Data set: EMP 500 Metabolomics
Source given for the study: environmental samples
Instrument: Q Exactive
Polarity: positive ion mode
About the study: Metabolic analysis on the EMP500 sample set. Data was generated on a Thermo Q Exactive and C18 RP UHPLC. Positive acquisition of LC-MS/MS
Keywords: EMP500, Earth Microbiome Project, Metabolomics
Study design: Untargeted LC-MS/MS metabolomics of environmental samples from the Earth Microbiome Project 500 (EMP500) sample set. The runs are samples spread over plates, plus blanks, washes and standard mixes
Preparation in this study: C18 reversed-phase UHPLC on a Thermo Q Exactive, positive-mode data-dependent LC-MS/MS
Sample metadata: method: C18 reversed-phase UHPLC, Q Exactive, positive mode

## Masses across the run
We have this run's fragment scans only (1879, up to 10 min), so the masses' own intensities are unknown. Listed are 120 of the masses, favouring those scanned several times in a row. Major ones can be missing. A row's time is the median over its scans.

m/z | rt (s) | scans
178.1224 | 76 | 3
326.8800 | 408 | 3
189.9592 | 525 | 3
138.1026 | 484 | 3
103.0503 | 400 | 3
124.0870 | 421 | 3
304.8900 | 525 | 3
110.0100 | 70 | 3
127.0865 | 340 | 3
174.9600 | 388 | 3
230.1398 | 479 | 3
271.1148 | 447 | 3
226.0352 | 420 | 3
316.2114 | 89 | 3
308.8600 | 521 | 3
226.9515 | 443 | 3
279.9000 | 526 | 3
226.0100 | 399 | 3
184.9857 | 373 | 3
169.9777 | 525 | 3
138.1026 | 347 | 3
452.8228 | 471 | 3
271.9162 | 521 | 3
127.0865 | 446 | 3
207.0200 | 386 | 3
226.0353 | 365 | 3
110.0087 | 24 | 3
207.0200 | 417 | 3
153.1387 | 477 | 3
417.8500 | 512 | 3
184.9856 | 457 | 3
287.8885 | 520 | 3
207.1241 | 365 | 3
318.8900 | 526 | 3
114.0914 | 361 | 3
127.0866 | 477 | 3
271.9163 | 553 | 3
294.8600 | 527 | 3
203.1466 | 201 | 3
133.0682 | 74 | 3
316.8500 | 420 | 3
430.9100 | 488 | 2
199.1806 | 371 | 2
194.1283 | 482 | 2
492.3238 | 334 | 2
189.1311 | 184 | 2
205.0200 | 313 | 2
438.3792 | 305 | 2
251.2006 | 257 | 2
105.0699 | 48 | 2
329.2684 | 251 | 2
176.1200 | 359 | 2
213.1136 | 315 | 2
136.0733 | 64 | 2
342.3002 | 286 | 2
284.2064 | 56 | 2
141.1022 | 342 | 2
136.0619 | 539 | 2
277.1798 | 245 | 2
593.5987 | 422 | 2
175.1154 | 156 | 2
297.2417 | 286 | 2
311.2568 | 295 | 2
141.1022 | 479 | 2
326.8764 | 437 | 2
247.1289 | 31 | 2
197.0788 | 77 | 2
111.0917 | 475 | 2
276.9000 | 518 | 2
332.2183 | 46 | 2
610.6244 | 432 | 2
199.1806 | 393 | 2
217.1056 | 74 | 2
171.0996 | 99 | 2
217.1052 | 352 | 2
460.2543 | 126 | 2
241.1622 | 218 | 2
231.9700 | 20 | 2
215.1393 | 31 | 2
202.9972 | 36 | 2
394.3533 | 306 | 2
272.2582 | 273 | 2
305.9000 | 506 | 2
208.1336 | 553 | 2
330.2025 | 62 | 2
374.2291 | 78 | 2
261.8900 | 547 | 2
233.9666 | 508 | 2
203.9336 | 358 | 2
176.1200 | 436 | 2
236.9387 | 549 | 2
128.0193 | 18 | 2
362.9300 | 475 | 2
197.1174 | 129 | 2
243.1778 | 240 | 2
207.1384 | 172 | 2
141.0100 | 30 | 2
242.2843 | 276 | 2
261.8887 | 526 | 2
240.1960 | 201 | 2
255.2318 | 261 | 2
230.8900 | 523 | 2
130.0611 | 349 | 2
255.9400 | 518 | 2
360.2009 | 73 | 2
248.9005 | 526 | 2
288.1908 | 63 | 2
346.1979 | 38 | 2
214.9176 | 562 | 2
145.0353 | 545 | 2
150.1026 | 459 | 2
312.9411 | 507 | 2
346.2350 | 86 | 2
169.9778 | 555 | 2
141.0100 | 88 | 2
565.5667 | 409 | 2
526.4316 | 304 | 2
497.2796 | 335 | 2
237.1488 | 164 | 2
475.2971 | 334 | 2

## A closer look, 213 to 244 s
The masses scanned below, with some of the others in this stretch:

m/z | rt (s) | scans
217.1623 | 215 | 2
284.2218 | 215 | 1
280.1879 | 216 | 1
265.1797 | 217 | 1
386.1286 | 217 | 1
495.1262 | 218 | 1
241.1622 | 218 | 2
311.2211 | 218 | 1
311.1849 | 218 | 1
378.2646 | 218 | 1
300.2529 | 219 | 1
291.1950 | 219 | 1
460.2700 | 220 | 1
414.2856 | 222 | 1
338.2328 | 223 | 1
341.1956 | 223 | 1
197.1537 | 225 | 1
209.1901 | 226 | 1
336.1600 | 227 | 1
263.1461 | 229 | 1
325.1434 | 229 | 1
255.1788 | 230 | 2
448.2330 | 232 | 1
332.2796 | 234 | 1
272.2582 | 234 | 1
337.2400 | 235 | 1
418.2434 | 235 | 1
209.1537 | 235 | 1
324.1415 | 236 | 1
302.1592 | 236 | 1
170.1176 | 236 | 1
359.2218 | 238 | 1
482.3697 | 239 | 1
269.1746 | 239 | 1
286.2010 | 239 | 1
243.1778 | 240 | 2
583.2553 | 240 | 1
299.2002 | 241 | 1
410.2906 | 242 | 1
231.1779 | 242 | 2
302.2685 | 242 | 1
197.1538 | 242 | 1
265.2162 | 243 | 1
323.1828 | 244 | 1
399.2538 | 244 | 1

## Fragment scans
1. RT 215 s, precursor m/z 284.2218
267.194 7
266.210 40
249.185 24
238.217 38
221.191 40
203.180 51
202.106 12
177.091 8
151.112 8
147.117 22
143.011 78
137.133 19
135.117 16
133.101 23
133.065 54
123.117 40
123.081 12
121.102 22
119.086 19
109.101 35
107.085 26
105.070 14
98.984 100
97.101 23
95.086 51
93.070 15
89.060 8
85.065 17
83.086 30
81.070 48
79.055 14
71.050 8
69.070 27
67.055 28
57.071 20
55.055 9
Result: Composition C16H30NO3+; not identified further.
Peak formulas, by exact mass: 249.185 = C16H25O2+ loss of H2O + NH3 | 238.217 = C15H28NO+ loss of CH2O2 | 221.191 = C15H25O+ loss of CH5NO2 | 203.180 = C15H23+ | 151.112 = C10H15O+ | 147.117 = C11H15+ | 137.133 = C10H17+ | 135.117 = C10H15+ | 133.101 = C10H13+ | 133.065 = C9H9O+ | 123.117 = C9H15+ | 123.081 = C8H11O+ | 121.102 = C9H13+ | 119.086 = C9H11+ | 109.101 = C8H13+ | 107.085 = C8H11+ | 105.070 = C8H9+ | 97.101 = C7H13+ | 95.086 = C7H11+ | 93.070 = C7H9+ | 85.065 = C5H9O+ | 83.086 = C6H11+ | 81.070 = C6H9+ | 79.055 = C6H7+ | 71.050 = C4H7O+ | 69.070 = C5H9+ | 67.055 = C5H7+ | 57.071 = C4H9+ | 55.055 = C4H7+

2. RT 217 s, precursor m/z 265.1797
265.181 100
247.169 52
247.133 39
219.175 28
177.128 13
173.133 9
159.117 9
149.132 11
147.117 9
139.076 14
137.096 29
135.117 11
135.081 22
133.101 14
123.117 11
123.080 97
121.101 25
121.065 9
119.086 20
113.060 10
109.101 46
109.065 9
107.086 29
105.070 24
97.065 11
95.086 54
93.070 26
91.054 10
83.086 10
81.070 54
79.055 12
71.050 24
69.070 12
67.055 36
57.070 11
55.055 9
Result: Composition C16H25O3+; not identified further.
Peak formulas, by exact mass: 265.181 = precursor | 247.169 = C16H23O2+ loss of H2O | 219.175 = C15H23O+ loss of CH2O2 | 177.128 = C12H17O+ loss of C4H8O2 | 173.133 = C13H17+ loss of C3H8O3 | 159.117 = C12H15+ | 149.132 = C11H17+ | 147.117 = C11H15+ | 139.076 = C8H11O2+ | 137.096 = C9H13O+ | 135.117 = C10H15+ | 135.081 = C9H11O+ | 133.101 = C10H13+ | 123.117 = C9H15+ | 123.080 = C8H11O+ | 121.101 = C9H13+ | 121.065 = C8H9O+ | 119.086 = C9H11+ | 113.060 = C6H9O2+ | 109.101 = C8H13+ | 109.065 = C7H9O+ | 107.086 = C8H11+ | 105.070 = C8H9+ | 97.065 = C6H9O+ | 95.086 = C7H11+ | 93.070 = C7H9+ | 91.054 = C7H7+ | 83.086 = C6H11+ | 81.070 = C6H9+ | 79.055 = C6H7+ | 71.050 = C4H7O+ | 69.070 = C5H9+ | 67.055 = C5H7+ | 57.070 = C4H9+ | 55.055 = C4H7+

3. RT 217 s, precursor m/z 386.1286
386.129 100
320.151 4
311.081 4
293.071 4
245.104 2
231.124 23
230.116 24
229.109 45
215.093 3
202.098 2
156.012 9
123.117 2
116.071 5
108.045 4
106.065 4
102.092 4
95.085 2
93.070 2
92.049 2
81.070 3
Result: Ion C18H20N5O3S+, likely [M+H]+ of C18H19N5O3S; structure open. Class: Benzene and substituted derivatives.
Ranked candidates for C18H19N5O3S [M+H]+: Nc1ccc(S(=O)(=O)Nc2nc3ccccc3nc2N2CCOCC2)cc1: 11% | not listed: 89%
Peak formulas, by exact mass: 386.129 = precursor | 320.151 = C18H18N5O+ loss of H2O2S | 293.071 = C12H13N4O3S+ loss of C6H7N | 245.104 = C12H13N4O2+ | 231.124 = C12H15N4O+ | 230.116 = C12H14N4O+• | 229.109 = C12H13N4O+ | 215.093 = C11H11N4O+ | 202.098 = C11H12N3O+ | 156.012 = C6H6NO2S+ | 123.117 = C9H15+ | 116.071 = C5H10NO2+ | 108.045 = C6H6NO+ | 106.065 = C7H8N+ | 102.092 = C5H12NO+ | 95.085 = C7H11+ | 93.070 = C7H9+ | 92.049 = C6H6N+ | 81.070 = C6H9+

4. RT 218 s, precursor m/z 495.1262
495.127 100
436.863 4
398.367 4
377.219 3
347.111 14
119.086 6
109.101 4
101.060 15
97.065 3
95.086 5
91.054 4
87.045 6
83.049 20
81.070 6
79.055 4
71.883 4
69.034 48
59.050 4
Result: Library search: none. Formula candidates: C24H24NaO10+ 0.42; C19H28O13P+ 0.36; C21H23N2O12+ 0.11. Fragments with one fitting formula: 119.086 C9H11+, 109.101 C8H13+, 101.060 C5H9O2+, 97.065 C6H9O+, 95.086 C7H11+, 91.054 C7H7+, 87.045 C4H7O2+, 83.049 C5H7O+, 81.070 C6H9+, 79.055 C6H7+, 69.034 C4H5O+, 59.050 C3H7O+.

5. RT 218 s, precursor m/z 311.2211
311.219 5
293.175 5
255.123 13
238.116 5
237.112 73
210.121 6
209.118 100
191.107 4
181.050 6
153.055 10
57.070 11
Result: Composition C18H31O4+; not identified further.
Peak formulas, by exact mass: 311.219 = precursor | 209.118 = C12H17O3+ | 153.055 = C8H9O3+ | 57.070 = C4H9+

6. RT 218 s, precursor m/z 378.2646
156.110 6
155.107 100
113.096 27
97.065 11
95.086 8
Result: Composition C22H36NO4+; not identified further.
Peak formulas, by exact mass: 155.107 = C9H15O2+ | 113.096 = C7H13O+ | 97.065 = C6H9O+ | 95.086 = C7H11+

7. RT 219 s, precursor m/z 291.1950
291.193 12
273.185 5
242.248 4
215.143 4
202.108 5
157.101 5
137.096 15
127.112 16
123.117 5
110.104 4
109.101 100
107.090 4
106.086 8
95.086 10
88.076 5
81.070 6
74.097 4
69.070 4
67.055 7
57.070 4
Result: Composition C18H27O3+; not identified further.
Peak formulas, by exact mass: 291.193 = precursor | 273.185 = C18H25O2+ loss of H2O | 215.143 = C15H19O+ loss of C3H8O2 | 157.101 = C12H13+ | 137.096 = C9H13O+ | 127.112 = C8H15O+ | 123.117 = C9H15+ | 109.101 = C8H13+ | 95.086 = C7H11+ | 81.070 = C6H9+ | 69.070 = C5H9+ | 67.055 = C5H7+ | 57.070 = C4H9+

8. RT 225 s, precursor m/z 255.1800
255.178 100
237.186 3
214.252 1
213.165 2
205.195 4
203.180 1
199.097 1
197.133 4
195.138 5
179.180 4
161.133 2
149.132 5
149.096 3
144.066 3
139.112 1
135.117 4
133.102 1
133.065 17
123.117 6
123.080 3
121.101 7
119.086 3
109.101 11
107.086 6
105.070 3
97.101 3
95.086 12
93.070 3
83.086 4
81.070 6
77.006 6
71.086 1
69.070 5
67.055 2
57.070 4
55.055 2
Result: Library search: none. No confident formula. Fragments with one fitting formula: 139.112 C9H15O+, 81.070 C6H9+, 71.086 C5H11+, 69.070 C5H9+, 67.055 C5H7+, 57.070 C4H9+, 55.055 C4H7+.

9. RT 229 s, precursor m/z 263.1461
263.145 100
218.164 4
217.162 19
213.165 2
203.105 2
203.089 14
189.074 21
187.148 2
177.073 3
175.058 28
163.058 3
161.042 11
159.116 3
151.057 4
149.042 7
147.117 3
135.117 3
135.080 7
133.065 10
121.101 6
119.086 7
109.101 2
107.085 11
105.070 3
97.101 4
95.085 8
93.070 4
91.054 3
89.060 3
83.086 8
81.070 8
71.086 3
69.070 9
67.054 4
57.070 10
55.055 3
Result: Composition C16H23OS+; not identified further.
Peak formulas, by exact mass: 263.145 = precursor | 203.089 = C13H15S+ loss of C3H8O | 189.074 = C12H13S+ loss of C4H10O | 187.148 = C14H19+ loss of C2H4OS | 177.073 = C11H13S+ loss of C5H10O | 175.058 = C11H11S+ loss of C5H12O | 163.058 = C10H11S+ | 161.042 = C10H9S+ | 159.116 = C12H15+ | 151.057 = C9H11S+ | 149.042 = C9H9S+ | 147.117 = C11H15+ | 135.117 = C10H15+ | 135.080 = C9H11O+ | 133.065 = C9H9O+ | 121.101 = C9H13+ | 119.086 = C9H11+ | 109.101 = C8H13+ | 107.085 = C8H11+ | 105.070 = C8H9+ | 97.101 = C7H13+ | 95.085 = C7H11+ | 93.070 = C7H9+ | 91.054 = C7H7+ | 83.086 = C6H11+ | 81.070 = C6H9+ | 71.086 = C5H11+ | 69.070 = C5H9+ | 67.054 = C5H7+ | 57.070 = C4H9+ | 55.055 = C4H7+

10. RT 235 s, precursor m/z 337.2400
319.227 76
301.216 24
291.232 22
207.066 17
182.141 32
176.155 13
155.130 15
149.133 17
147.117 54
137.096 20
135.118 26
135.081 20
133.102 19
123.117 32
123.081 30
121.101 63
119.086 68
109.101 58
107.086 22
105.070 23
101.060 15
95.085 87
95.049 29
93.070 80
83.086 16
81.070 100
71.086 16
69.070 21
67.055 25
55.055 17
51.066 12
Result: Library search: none. Formula candidates: C17H37O4S+ 0.18. Fragments with one fitting formula: 149.133 C11H17+, 147.117 C11H15+, 137.096 C9H13O+, 135.118 C10H15+, 135.081 C9H11O+, 133.102 C10H13+, 123.117 C9H15+, 121.101 C9H13+, 119.086 C9H11+, 109.101 C8H13+, 107.086 C8H11+, 105.070 C8H9+, 101.060 C5H9O2+, 95.085 C7H11+, 95.049 C6H7O+, 93.070 C7H9+, 83.086 C6H11+, 81.070 C6H9+, 71.086 C5H11+, 69.070 C5H9+, 67.055 C5H7+, 55.055 C4H7+.

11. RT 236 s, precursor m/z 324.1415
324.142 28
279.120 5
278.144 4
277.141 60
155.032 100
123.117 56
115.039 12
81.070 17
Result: Ion C14H23NNaO6+, likely [M+Na]+ of C14H23NO6; structure open. Class: Fatty Acyls.
Peak formulas, by exact mass: 324.142 = precursor | 279.120 = C13H20NaO5+ loss of CH3NO | 155.032 = C5H8NaO4+ | 123.117 = C9H15+ | 115.039 = C5H7O3+ | 81.070 = C6H9+

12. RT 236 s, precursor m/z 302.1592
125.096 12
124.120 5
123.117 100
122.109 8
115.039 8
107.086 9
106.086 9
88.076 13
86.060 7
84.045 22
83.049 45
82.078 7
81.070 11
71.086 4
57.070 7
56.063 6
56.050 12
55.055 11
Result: Appears at about the same time as scan 11, and together they fit one molecule, C14H23NO6, as [M+Na]+ there and [M+H]+ here. That would make the ion C14H24NO6+.
Peak formulas, by exact mass: 125.096 = C8H13O+ | 123.117 = C9H15+ | 115.039 = C5H7O3+ | 107.086 = C8H11+ | 106.086 = C4H12NO2+ | 88.076 = C4H10NO+ | 86.060 = C4H8NO+ | 84.045 = C4H6NO+ | 83.049 = C5H7O+ | 81.070 = C6H9+ | 71.086 = C5H11+ | 57.070 = C4H9+ | 56.050 = C3H6N+ | 55.055 = C4H7+

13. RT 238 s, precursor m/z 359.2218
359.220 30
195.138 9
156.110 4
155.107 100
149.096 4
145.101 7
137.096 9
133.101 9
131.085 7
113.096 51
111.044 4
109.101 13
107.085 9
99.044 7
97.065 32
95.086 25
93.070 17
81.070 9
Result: Composition C22H31O4+; not identified further.
Peak formulas, by exact mass: 359.220 = precursor | 195.138 = C12H19O2+ | 155.107 = C9H15O2+ | 149.096 = C10H13O+ | 145.101 = C11H13+ | 137.096 = C9H13O+ | 133.101 = C10H13+ | 131.085 = C10H11+ | 113.096 = C7H13O+ | 111.044 = C6H7O2+ | 109.101 = C8H13+ | 107.085 = C8H11+ | 99.044 = C5H7O2+ | 97.065 = C6H9O+ | 95.086 = C7H11+ | 93.070 = C7H9+ | 81.070 = C6H9+

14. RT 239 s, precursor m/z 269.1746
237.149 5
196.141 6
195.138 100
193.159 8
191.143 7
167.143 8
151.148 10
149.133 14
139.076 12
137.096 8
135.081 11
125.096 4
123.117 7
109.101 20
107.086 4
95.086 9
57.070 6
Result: Ion C15H25O4+, likely [M+H]+ of C15H24O4; structure open.
Peak formulas, by exact mass: 237.149 = C14H21O3+ loss of CH4O | 195.138 = C12H19O2+ loss of C3H6O2 | 193.159 = C13H21O+ loss of C2H4O3 | 191.143 = C13H19O+ loss of C2H6O3 | 167.143 = C11H19O+ | 151.148 = C11H19+ | 149.133 = C11H17+ | 139.076 = C8H11O2+ | 137.096 = C9H13O+ | 135.081 = C9H11O+ | 125.096 = C8H13O+ | 123.117 = C9H15+ | 109.101 = C8H13+ | 107.086 = C8H11+ | 95.086 = C7H11+ | 57.070 = C4H9+

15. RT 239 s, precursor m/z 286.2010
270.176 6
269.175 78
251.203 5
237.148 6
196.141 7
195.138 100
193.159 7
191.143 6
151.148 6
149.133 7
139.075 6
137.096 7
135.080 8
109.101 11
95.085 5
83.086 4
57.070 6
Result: Comes out with scan 14, and together they fit one molecule, C15H24O4, as [M+H]+ there and [M+NH4]+ here. That would make the ion C15H28NO4+.
Peak formulas, by exact mass: 269.175 = C15H25O4+ loss of NH3 | 237.148 = C14H21O3+ | 195.138 = C12H19O2+ loss of C3H9NO2 | 193.159 = C13H21O+ loss of C2H7NO3 | 191.143 = C13H19O+ | 151.148 = C11H19+ | 149.133 = C11H17+ | 139.075 = C8H11O2+ | 137.096 = C9H13O+ | 135.080 = C9H11O+ | 109.101 = C8H13+ | 95.085 = C7H11+ | 83.086 = C6H11+ | 57.070 = C4H9+

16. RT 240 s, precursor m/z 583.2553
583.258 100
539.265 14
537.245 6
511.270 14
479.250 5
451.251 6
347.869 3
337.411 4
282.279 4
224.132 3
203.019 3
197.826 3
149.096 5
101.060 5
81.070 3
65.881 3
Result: Ion formula probably C27H44NaO10S+. Another ion of the same compound would help confirm this.
Peak formulas, by exact mass: 583.258 = precursor | 539.265 = C26H44NaO8S+ loss of CO2 | 511.270 = C25H44NaO7S+ loss of C2O3 | 203.019 = C7H7O7+ | 149.096 = C10H13O+ | 101.060 = C5H9O2+ | 81.070 = C6H9+

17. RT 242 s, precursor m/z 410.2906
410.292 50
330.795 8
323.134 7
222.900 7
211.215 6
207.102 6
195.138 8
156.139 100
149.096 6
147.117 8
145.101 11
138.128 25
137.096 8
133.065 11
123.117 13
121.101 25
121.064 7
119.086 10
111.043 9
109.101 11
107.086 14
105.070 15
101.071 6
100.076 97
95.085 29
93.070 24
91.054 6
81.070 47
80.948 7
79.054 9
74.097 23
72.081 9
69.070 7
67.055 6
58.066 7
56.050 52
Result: Ion formula probably C23H40NO5+.
Peak formulas, by exact mass: 410.292 = precursor | 207.102 = C12H15O3+ | 195.138 = C12H19O2+ | 156.139 = C9H18NO+ | 149.096 = C10H13O+ | 147.117 = C11H15+ | 145.101 = C11H13+ | 138.128 = C9H16N+ | 137.096 = C9H13O+ | 133.065 = C9H9O+ | 123.117 = C9H15+ | 121.101 = C9H13+ | 121.064 = C8H9O+ | 119.086 = C9H11+ | 111.043 = C6H7O2+ | 109.101 = C8H13+ | 107.086 = C8H11+ | 105.070 = C8H9+ | 100.076 = C5H10NO+ | 95.085 = C7H11+ | 93.070 = C7H9+ | 91.054 = C7H7+ | 81.070 = C6H9+ | 79.054 = C6H7+ | 74.097 = C4H12N+ | 72.081 = C4H10N+ | 69.070 = C5H9+ | 67.055 = C5H7+ | 58.066 = C3H8N+ | 56.050 = C3H6N+

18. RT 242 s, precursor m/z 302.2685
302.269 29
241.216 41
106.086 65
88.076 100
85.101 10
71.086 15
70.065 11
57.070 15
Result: Level 3: related to the [M+H]+ ion of Lauryl diethanolamide, CCCCCCCCCCCC(=O)N(CCO)CCO, with +CH2 (+14.0157 Da). 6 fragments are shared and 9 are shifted. Ion C17H36NO3+, neutral C17H35NO3. Likely change: one more CH2 (methylated form or homolog). The link is tentative.
Peak formulas, by exact mass: 302.269 = precursor | 241.216 = C15H29O2+ loss of C2H7NO | 106.086 = C4H12NO2+ | 88.076 = C4H10NO+ | 85.101 = C6H13+ | 71.086 = C5H11+ | 70.065 = C4H8N+ | 57.070 = C4H9+

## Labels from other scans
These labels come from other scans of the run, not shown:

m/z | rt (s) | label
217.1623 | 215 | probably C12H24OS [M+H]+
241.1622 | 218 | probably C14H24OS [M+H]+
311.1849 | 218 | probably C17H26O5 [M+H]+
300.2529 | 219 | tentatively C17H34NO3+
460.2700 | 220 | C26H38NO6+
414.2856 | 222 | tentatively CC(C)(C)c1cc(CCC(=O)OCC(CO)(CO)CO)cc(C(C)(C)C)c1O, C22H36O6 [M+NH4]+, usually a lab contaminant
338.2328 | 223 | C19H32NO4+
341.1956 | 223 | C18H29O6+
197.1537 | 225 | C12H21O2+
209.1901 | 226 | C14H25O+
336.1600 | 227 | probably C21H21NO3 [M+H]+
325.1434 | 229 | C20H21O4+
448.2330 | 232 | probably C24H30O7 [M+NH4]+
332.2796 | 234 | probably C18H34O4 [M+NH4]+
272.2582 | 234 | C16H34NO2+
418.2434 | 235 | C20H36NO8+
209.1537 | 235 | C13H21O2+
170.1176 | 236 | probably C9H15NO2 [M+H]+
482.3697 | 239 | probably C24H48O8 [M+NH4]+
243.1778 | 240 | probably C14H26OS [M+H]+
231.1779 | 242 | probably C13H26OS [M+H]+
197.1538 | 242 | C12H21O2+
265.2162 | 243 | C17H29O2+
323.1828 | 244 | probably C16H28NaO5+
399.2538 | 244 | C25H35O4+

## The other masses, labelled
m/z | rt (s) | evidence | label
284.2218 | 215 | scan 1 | C16H30NO3+
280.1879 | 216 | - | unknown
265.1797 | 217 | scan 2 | C16H25O3+
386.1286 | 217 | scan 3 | probably C18H19N5O3S [M+H]+
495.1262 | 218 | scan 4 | unknown
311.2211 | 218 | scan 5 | C18H31O4+
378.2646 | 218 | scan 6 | C22H36NO4+
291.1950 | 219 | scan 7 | C18H27O3+
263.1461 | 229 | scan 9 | C16H23OS+
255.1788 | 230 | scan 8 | unknown
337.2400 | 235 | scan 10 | unknown
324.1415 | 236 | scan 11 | probably C14H23NO6 [M+Na]+
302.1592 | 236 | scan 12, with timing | probably [M+H]+ of the molecule that gives 324.1415 (C14H23NO6)
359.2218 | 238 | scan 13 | C22H31O4+
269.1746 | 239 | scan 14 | probably C15H24O4 [M+H]+
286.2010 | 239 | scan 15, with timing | probably [M+NH4]+ of the molecule that gives 269.1746 (C15H24O4)
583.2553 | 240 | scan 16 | tentatively C27H44NaO10S+
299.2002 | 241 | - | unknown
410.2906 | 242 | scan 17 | tentatively C23H40NO5+
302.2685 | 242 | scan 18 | probably C17H35NO3 [M+H]+

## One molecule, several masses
- At 236 s, 2 masses probably come from one molecule, C14H23NO6: 324.1415 [M+Na]+ and 302.1592 [M+H]+.
- At 239 s, 2 masses probably come from one molecule, C15H24O4: 269.1746 [M+H]+ and 286.2010 [M+NH4]+.